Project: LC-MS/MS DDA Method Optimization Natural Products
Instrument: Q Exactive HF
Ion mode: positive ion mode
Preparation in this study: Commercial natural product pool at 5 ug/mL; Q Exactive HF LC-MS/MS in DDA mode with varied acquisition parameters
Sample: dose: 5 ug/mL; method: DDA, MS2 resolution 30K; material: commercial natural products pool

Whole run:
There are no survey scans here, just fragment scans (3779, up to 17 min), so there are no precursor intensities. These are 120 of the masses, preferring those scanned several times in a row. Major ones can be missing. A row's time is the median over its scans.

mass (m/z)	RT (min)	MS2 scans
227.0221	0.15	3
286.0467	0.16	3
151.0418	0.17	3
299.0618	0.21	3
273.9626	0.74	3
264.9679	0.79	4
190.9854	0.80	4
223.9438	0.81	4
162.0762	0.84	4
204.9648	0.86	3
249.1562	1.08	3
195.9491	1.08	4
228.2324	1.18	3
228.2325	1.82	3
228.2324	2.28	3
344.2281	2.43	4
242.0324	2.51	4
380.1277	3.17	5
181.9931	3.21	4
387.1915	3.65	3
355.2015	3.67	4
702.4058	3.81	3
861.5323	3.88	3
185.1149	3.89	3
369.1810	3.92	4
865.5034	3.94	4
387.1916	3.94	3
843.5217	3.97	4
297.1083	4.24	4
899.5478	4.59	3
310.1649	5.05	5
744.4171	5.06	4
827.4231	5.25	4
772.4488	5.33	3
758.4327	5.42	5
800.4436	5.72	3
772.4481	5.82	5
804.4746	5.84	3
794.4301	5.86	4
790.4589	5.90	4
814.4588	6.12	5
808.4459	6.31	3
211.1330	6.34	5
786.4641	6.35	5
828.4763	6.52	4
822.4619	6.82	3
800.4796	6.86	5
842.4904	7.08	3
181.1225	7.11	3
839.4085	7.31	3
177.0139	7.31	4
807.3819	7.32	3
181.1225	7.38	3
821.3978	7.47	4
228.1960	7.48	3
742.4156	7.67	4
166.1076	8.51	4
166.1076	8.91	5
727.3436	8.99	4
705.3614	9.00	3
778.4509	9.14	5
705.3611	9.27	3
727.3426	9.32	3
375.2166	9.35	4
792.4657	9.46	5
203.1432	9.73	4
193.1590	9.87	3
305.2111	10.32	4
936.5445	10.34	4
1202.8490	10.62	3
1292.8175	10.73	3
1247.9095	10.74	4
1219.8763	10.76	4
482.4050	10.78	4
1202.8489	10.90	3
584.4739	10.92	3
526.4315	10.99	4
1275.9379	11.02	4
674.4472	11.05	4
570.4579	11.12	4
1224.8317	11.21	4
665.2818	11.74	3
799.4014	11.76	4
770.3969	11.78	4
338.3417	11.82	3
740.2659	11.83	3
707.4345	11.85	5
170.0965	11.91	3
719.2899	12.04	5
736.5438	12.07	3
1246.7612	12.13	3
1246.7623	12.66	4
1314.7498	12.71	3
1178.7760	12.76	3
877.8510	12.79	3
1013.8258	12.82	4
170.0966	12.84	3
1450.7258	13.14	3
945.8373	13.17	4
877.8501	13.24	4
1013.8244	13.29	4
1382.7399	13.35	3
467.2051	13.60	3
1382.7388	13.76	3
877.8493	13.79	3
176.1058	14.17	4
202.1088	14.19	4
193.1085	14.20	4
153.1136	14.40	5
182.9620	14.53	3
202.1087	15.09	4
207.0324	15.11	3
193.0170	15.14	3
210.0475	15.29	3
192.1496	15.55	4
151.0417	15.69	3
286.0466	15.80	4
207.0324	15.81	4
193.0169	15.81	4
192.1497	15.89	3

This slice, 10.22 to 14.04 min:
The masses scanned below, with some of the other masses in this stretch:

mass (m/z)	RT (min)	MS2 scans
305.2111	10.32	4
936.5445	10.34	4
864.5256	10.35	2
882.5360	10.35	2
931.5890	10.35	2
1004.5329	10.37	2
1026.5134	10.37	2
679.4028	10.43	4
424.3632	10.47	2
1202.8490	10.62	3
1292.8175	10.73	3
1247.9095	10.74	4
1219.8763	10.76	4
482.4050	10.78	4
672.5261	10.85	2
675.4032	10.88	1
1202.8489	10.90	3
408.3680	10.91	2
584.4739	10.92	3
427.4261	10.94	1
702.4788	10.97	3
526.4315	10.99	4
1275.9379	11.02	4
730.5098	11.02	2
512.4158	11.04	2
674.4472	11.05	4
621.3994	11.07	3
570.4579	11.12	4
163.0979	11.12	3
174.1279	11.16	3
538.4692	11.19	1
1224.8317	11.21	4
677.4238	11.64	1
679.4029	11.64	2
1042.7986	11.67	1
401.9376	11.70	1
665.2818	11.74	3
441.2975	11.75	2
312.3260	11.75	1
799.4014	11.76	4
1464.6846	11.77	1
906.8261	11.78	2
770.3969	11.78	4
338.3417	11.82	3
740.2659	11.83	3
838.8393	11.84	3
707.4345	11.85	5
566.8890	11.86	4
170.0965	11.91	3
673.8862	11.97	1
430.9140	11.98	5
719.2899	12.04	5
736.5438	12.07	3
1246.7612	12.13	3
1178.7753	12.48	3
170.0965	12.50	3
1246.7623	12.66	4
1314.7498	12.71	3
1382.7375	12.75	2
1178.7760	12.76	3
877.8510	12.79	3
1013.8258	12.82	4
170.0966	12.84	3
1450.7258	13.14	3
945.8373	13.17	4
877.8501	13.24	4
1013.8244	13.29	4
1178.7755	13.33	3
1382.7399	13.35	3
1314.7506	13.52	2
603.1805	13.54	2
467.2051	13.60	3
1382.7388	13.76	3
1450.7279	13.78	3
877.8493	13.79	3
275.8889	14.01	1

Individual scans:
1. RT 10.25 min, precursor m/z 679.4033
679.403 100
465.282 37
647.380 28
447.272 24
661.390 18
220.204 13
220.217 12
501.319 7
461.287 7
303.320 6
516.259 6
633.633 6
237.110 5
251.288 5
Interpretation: [M+Na]+ of C35H60O11; a weak lead is Monensin B, COC(C(C)C(=O)O)C(C)C1OC2(CCC(C)(C3CCC(C)(C4OC(C5OC(O)(CO)C(C)CC5C)CC4C)O3)O2)CC(O)C1C or something close to it. Likely class: Fatty Acyls.
Candidates for C35H60O11 [M+Na]+, with the chance of each: Monensin B, COC(C(C)C(=O)O)C(C)C1OC2(CCC(C)(C3CCC(C)(C4OC(C5OC(O)(CO)C(C)CC5C)CC4C)O3)O2)CC(O)C1C 60% | none of these 40%
Assigned peaks: 237.110: C11H18NaO4+ | 447.272: C24H40NaO6+ | 461.287: C25H42NaO6+ | 465.282: C24H42NaO7+ | 501.319: C28H46NaO6+ (loss of C7H14O5) | 647.380: C34H56NaO10+ (loss of CH4O) | 679.403: precursor

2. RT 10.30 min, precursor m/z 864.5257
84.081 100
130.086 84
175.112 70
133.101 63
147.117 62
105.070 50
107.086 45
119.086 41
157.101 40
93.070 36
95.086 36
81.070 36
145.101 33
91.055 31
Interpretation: Ion formula probably C50H74NO11+.
Candidates for C50H77NO13 [M+H-2H2O]+, with the chance of each: COC1CC(CC(C)C2CC(=O)C(C)C=C(C)C(O)C(OC)C(=O)C(C)CC(C)C=CC=CC=C(C)C(O)CC3CCC(C)C(O)(O3)C(=O)C(=O)N3CCCCC3C(=O)O2)CCC1O 17% | 41-O-demethylrapamycin, COC1CC2CCC(C)C(O)(O2)C(=O)C(=O)N2CCCCC2C(=O)OC(C(C)CC2CCC(O)C(O)C2)CC(=O)C(C)C=C(C)C(O)C(OC)C(=O)C(C)CC(C)C=CC=CC=C1C 3% | none of these 80%
Assigned peaks: 81.070: C6H9+ | 84.081: C5H10N+ | 91.055: C7H7+ | 93.070: C7H9+ | 95.086: C7H11+ | 105.070: C8H9+ | 107.086: C8H11+ | 119.086: C9H11+ | 130.086: C6H12NO2+ | 133.101: C10H13+ | 145.101: C11H13+ | 147.117: C11H15+ | 157.101: C12H13+ | 175.112: C12H15O+

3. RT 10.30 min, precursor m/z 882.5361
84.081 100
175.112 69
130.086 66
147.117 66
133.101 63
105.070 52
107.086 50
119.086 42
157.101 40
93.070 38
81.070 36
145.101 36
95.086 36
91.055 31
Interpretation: Ion formula probably C50H76NO12+.
Candidates, with the chance of each: COC1CC(CC(C)C2CC(=O)C(C)=CC(C)C(O)C(OC)C(=O)C(C)CC(C)C=CC=CC=C(C)C(O)CC3CCC(C)C(O)(O3)C(=O)C(=O)N3CCCCC3C(=O)O2)CCC1O as [M+H-H2O]+ 18% | COC1CC(CC(C)C2CC(=O)C(C)C=C(C)C(O)C(OC)C(=O)C(C)CC(C)C=CC=CC=C(C)C=CC3CCC(C)C(O)(O3)C(=O)C(=O)N3CCCCC3C(=O)O2)CCC1O as [M+H]+ 5% | 41-O-demethylrapamycin, COC1CC2CCC(C)C(O)(O2)C(=O)C(=O)N2CCCCC2C(=O)OC(C(C)CC2CCC(O)C(O)C2)CC(=O)C(C)C=C(C)C(O)C(OC)C(=O)C(C)CC(C)C=CC=CC=C1C as [M+H-H2O]+ 3% | none of these 74%
Assigned peaks: 81.070: C6H9+ | 84.081: C5H10N+ | 91.055: C7H7+ | 93.070: C7H9+ | 95.086: C7H11+ | 105.070: C8H9+ | 107.086: C8H11+ | 119.086: C9H11+ | 130.086: C6H12NO2+ | 133.101: C10H13+ | 145.101: C11H13+ | 147.117: C11H15+ | 157.101: C12H13+ | 175.112: C12H15O+

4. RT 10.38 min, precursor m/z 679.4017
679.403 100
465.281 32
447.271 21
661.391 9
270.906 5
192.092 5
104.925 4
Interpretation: [M+Na]+ of C35H60O11; a weak lead is Monensin B, COC(C(C)C(=O)O)C(C)C1OC2(CCC(C)(C3CCC(C)(C4OC(C5OC(O)(CO)C(C)CC5C)CC4C)O3)O2)CC(O)C1C or something close to it. Likely class: Fatty Acyls.
Candidates for C35H60O11 [M+Na]+, with the chance of each: Monensin B, COC(C(C)C(=O)O)C(C)C1OC2(CCC(C)(C3CCC(C)(C4OC(C5OC(O)(CO)C(C)CC5C)CC4C)O3)O2)CC(O)C1C 28% | none of these 72%
Assigned peaks: 447.271: C24H40NaO6+ | 465.281: C24H42NaO7+ | 661.391: C35H58NaO10+ (loss of H2O) | 679.403: precursor

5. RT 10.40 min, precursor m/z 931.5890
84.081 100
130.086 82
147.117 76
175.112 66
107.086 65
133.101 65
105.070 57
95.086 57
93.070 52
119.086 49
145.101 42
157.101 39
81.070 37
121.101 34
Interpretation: Likely Rapamycin, COC1CC2CCC(C)C(O)(O2)C(=O)C(=O)N2CCCCC2C(=O)OC(C(C)CC2CCC(O)C(OC)C2)CC(=O)C(C)C=C(C)C(O)C(OC)C(=O)C(C)CC(C)C=CC=CC=C1C (C51H79NO13, [M+NH4]+). Likely class: Peptidomimetics.
Candidates for C51H79NO13 [M+NH4]+, with the chance of each: Rapamycin, COC1CC2CCC(C)C(O)(O2)C(=O)C(=O)N2CCCCC2C(=O)OC(C(C)CC2CCC(O)C(OC)C2)CC(=O)C(C)C=C(C)C(O)C(OC)C(=O)C(C)CC(C)C=CC=CC=C1C 78% | Seco Rapamycin, COC(CC1CCC(C)C(O)(C(=O)C(=O)N2CCCCC2C(=O)O)O1)C(C)=CC=CC=CC(C)CC(C)C(=O)C(OC)C(O)C(C)=CC(C)C(=O)C=CC(C)CC1CCC(O)C(OC)C1 4% | none of these 18%
Assigned peaks: 81.070: C6H9+ | 84.081: C5H10N+ tetrahydropyridinium (piperidine type) | 93.070: C7H9+ | 95.086: C7H11+ | 105.070: C8H9+ | 107.086: C8H11+ | 119.086: C9H11+ | 121.101: C9H13+ | 130.086: C6H12NO2+ | 133.101: C10H13+ | 145.101: C11H13+ | 147.117: C11H15+ | 157.101: C12H13+ | 175.112: C12H15O+

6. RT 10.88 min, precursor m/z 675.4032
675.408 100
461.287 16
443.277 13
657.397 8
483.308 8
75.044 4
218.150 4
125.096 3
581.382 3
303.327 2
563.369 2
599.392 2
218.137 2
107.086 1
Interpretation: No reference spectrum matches. Formula: undetermined. Fragments with one fitting formula: 125.096 C8H13O+, 107.086 C8H11+, 75.044 C3H7O2+.

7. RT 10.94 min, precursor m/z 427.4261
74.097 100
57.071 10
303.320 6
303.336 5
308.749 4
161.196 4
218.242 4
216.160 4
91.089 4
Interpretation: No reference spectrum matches. Ranked ion formulas (unconfirmed): C26H55N2O2+ 0.39. Fragments with one fitting formula: 74.097 C4H12N+.

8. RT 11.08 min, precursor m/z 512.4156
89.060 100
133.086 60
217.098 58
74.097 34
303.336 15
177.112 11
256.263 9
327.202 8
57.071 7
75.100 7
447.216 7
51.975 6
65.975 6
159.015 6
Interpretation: Ion formula probably C26H58NO8+. Likely class: Organooxygen compounds.
Assigned peaks: 57.071: C4H9+ | 89.060: C4H9O2+ | 133.086: C6H13O3+ | 177.112: C8H17O4+ | 256.263: C16H34NO+ | 327.202: C14H31O8+ (loss of C12H27N)

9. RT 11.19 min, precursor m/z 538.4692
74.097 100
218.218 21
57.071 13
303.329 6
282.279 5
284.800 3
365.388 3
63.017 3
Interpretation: Ion formula probably C29H64NO7+. A better scan would help confirm this.
Assigned peaks: 57.071: C4H9+ | 282.279: C18H36NO+

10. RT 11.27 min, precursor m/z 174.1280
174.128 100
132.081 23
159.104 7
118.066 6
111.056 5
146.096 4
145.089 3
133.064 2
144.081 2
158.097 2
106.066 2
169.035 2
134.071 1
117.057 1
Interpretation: Likely 2,2,4-Trimethyl-1,2-dihydroquinoline, CC1=CC(C)(C)Nc2ccccc21 (C12H15N, [M+H]+). Likely class: Quinolines and derivatives.
Candidates for C12H15N [M+H]+, with the chance of each: 2,2,4-Trimethyl-1,2-dihydroquinoline, CC1=CC(C)(C)Nc2ccccc21 84% | none of these 16%
Assigned peaks: 106.066: C7H8N+ (loss of C5H8) | 118.066: C8H8N+ (loss of C4H8) | 132.081: C9H10N+ (loss of C3H6) | 144.081: C10H10N+ (loss of C2H6) | 145.089: C10H11N+• | 146.096: C10H12N+ (loss of C2H4) | 158.097: C11H12N+ (loss of CH4) | 159.104: C11H13N+• | 174.128: precursor

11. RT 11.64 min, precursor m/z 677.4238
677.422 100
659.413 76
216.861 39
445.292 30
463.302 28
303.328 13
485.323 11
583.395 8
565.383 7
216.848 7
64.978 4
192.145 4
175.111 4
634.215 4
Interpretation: [M+Na]+ of C36H62O10; a weak lead is 26-Deoxymonensin A, CCC1(C2OC(C3OC(C)(O)C(C)CC3C)CC2C)CCC(C2(C)CCC3(CC(O)C(C)C(C(C)C(OC)C(C)C(=O)O)O3)O2)O1 or something close to it. Likely class: Fatty Acyls. A better scan would help confirm this.
Candidates for C36H62O10 [M+Na]+, with the chance of each: 26-Deoxymonensin A, CCC1(C2OC(C3OC(C)(O)C(C)CC3C)CC2C)CCC(C2(C)CCC3(CC(O)C(C)C(C(C)C(OC)C(C)C(=O)O)O3)O2)O1 37% | CCC1(C2OC(C3OC(O)(CO)C(C)CC3C)CC2C)CCC(C2(C)CCC3(CCC(C)C(C(C)C(OC)C(C)C(=O)O)O3)O2)O1 15% | CCC1(C2OCC(C3OC(O)(CO)C(C)CC3C)C2C)CCC(C2(C)CCC3(CC(O)C(C)C(C(C)C(CO)C(C)C=O)O3)O2)O1 5% | none of these 43%
Assigned peaks: 175.111: C12H15O+ | 445.292: C25H42NaO5+ | 485.323: C28H46NaO5+ (loss of C8H16O5) | 659.413: C36H60NaO9+ (loss of H2O) | 677.422: precursor

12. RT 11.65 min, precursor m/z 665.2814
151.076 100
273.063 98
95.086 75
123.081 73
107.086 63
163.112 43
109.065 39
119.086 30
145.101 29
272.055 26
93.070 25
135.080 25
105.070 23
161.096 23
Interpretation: Likely formula C36H43NO12 ([M+H-H2O]+, ion C36H42NO11+). The selected precursor is its M+1 isotope peak.

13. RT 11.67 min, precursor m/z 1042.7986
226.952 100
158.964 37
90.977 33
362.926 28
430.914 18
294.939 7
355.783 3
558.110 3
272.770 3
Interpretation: Reads as salt cluster ion.

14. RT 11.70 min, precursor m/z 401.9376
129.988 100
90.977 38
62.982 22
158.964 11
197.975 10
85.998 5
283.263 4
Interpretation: Reads as inorganic or metal-containing ion.

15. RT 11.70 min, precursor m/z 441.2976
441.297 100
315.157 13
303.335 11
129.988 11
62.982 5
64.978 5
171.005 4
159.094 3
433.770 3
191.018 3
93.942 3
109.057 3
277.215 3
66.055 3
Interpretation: [M+Na]+ of C26H42O4; a weak lead is Diisononyl phthalate, CC(C)CCCCCCOC(=O)c1ccccc1C(=O)OCCCCCCC(C)C or something close to it.

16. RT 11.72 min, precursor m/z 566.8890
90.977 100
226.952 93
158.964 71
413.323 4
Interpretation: Reads as salt cluster ion.

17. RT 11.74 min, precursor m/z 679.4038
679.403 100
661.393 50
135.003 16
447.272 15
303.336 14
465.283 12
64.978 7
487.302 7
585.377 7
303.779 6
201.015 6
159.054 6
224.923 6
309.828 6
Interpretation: [M+Na]+ of C35H60O11; a weak lead is Monensin B, COC(C(C)C(=O)O)C(C)C1OC2(CCC(C)(C3CCC(C)(C4OC(C5OC(O)(CO)C(C)CC5C)CC4C)O3)O2)CC(O)C1C or something close to it. Likely class: Fatty Acyls. A better scan would help confirm this.
Candidates for C35H60O11 [M+Na]+, with the chance of each: Monensin B, COC(C(C)C(=O)O)C(C)C1OC2(CCC(C)(C3CCC(C)(C4OC(C5OC(O)(CO)C(C)CC5C)CC4C)O3)O2)CC(O)C1C 39% | none of these 61%
Assigned peaks: 447.272: C24H40NaO6+ | 465.283: C24H42NaO7+ | 661.393: C35H58NaO10+ (loss of H2O) | 679.403: precursor

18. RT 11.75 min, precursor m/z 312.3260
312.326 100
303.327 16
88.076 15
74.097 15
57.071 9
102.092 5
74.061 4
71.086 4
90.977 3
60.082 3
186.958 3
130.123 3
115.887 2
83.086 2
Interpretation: Likely formula C20H41NO ([M+H]+, ion C20H42NO+).
Candidates for C20H41NO [M+H]+, with the chance of each: Icosanamide, CCCCCCCCCCCCCCCCCCCC(N)=O 39% | 4-hexadecylmorpholine, CCCCCCCCCCCCCCCCN1CCOCC1 8% | N,N-diethylhexadecanamide, CCCCCCCCCCCCCCCC(=O)N(CC)CC 4% | none of these 49%
Assigned peaks: 57.071: C4H9+ | 60.082: C3H10N+ | 71.086: C5H11+ | 74.061: C3H8NO+ | 74.097: C4H12N+ | 83.086: C6H11+ | 88.076: C4H10NO+ | 102.092: C5H12NO+ | 130.123: C7H16NO+ (loss of C13H26) | 312.326: precursor

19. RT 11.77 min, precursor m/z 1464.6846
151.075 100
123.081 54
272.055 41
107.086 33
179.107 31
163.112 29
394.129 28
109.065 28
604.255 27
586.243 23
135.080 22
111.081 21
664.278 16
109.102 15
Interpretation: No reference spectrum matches. Formula: undetermined. Fragments with one fitting formula: 163.112 C11H15O+, 135.080 C9H11O+, 123.081 C8H11O+, 111.081 C7H11O+, 109.102 C8H13+, 109.065 C7H9O+, 107.086 C8H11+.

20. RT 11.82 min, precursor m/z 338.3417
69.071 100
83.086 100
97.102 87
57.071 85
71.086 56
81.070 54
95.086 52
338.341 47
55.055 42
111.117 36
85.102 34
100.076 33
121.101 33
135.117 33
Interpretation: Likely formula C22H43NO ([M+H]+, ion C22H44NO+). Likely class: Fatty Acyls.
Assigned peaks: 55.055: C4H7+ | 57.071: C4H9+ | 69.071: C5H9+ | 71.086: C5H11+ | 81.070: C6H9+ | 83.086: C6H11+ | 85.102: C6H13+ | 95.086: C7H11+ | 97.102: C7H13+ | 100.076: C5H10NO+ | 111.117: C8H15+ | 121.101: C9H13+ | 135.117: C10H15+ | 338.341: precursor

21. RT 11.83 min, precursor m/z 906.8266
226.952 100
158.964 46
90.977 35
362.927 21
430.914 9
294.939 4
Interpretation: Reads as salt cluster ion. A better scan would help confirm this.

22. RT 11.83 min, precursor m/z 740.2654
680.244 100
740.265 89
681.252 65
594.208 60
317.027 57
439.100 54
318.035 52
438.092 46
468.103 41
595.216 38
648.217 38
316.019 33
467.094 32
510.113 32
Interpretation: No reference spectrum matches. Formula: undetermined. Mass differences fit C2H4O2 to 680.244, C6H10O4 to 594.208.

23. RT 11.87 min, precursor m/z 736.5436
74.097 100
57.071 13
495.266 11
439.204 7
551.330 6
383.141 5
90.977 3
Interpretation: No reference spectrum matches. Ranked ion formulas (unconfirmed): C46H75NO4P+ 0.12. Fragments with one fitting formula: 74.097 C4H12N+.

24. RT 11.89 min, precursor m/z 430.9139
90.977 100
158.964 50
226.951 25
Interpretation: Reads as salt cluster ion.

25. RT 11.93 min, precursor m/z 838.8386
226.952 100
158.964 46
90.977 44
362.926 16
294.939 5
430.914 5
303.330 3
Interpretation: Reads as salt cluster ion. A better scan would help confirm this.

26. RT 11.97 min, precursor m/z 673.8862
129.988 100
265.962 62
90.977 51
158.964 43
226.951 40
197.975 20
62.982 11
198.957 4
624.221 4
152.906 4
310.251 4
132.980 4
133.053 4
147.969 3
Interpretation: Reads as inorganic or metal-containing ion.

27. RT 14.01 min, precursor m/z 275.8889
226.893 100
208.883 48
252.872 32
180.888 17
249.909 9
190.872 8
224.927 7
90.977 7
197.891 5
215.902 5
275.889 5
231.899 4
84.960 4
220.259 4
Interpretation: Reads as inorganic or metal-containing ion.

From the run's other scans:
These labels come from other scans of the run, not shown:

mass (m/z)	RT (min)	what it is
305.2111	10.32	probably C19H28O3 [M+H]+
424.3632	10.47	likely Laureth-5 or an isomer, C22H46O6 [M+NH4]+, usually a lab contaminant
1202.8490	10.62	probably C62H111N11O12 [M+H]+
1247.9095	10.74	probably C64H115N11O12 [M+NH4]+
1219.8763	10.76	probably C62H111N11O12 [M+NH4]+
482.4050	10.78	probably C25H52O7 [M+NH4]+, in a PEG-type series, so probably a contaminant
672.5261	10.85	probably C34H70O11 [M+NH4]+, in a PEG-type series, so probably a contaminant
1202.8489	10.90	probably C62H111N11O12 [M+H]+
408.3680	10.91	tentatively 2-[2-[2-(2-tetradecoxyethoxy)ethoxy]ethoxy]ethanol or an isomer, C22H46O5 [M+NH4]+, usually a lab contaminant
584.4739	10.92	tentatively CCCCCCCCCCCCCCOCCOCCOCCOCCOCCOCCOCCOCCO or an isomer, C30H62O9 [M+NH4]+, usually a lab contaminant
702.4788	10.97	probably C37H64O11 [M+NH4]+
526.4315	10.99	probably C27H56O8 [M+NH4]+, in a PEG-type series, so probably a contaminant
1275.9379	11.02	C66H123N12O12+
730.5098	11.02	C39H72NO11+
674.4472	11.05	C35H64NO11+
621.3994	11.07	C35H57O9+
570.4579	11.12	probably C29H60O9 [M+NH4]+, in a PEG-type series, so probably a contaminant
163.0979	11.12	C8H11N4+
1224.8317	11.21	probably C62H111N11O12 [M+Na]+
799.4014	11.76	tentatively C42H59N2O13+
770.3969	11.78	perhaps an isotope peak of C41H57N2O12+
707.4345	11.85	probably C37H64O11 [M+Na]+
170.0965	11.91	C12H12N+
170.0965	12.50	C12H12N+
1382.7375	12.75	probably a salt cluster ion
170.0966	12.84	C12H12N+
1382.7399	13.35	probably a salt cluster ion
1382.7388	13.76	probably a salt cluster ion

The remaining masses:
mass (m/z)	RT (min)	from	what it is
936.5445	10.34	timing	probably [M+Na]+ of the molecule that gives 931.5890 (likely Rapamycin)
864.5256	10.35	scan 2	tentatively C50H74NO11+
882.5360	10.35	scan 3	tentatively C50H76NO12+
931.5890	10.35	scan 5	likely Rapamycin, C51H79NO13 [M+NH4]+
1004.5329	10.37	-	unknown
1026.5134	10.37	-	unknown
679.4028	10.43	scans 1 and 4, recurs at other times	tentatively Monensin B or an isomer, C35H60O11 [M+Na]+ (perhaps background, or a peak's tail)
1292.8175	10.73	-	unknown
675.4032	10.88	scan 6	unknown
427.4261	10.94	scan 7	unknown
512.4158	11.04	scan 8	tentatively C26H58NO8+
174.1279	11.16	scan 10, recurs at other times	likely 2,2,4-Trimethyl-1,2-dihydroquinoline, C12H15N [M+H]+, usually a lab contaminant (perhaps background, or a peak's tail)
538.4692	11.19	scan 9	tentatively C29H64NO7+
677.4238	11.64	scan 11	tentatively 26-Deoxymonensin A or an isomer, C36H62O10 [M+Na]+
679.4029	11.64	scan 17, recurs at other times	tentatively Monensin B or an isomer, C35H60O11 [M+Na]+ (perhaps background, or a peak's tail)
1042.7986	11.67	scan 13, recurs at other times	probably a salt cluster ion (perhaps background, or a peak's tail)
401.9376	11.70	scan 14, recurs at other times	probably an inorganic or metal-containing ion (perhaps background, or a peak's tail)
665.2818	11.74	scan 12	perhaps an isotope peak of C36H42NO11+
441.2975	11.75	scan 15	tentatively Diisononyl phthalate or an isomer, C26H42O4 [M+Na]+, usually a lab contaminant
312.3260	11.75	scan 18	probably C20H41NO [M+H]+
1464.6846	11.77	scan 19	unknown
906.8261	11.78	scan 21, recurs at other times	probably a salt cluster ion (perhaps background, or a peak's tail)
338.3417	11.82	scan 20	probably C22H43NO [M+H]+
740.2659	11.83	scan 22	unknown
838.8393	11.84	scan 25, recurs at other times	probably a salt cluster ion (perhaps background, or a peak's tail)
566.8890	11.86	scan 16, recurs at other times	probably a salt cluster ion (perhaps background, or a peak's tail)
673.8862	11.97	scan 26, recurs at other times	probably an inorganic or metal-containing ion (perhaps background, or a peak's tail)
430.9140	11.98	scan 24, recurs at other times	probably a salt cluster ion (perhaps background, or a peak's tail)
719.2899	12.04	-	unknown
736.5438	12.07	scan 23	unknown
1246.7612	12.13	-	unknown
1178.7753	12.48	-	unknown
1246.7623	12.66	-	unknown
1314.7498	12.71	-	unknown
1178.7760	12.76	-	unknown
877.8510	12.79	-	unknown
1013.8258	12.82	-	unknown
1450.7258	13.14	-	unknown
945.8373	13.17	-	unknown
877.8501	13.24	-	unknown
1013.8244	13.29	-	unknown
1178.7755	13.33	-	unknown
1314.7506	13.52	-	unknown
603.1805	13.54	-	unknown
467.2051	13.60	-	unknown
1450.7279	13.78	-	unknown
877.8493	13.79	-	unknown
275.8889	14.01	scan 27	probably an inorganic or metal-containing ion

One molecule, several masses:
- At 10.35 min, 2 masses probably come from one molecule, likely Rapamycin (C51H79NO13): 931.5890 [M+NH4]+ and 936.5445 [M+Na]+.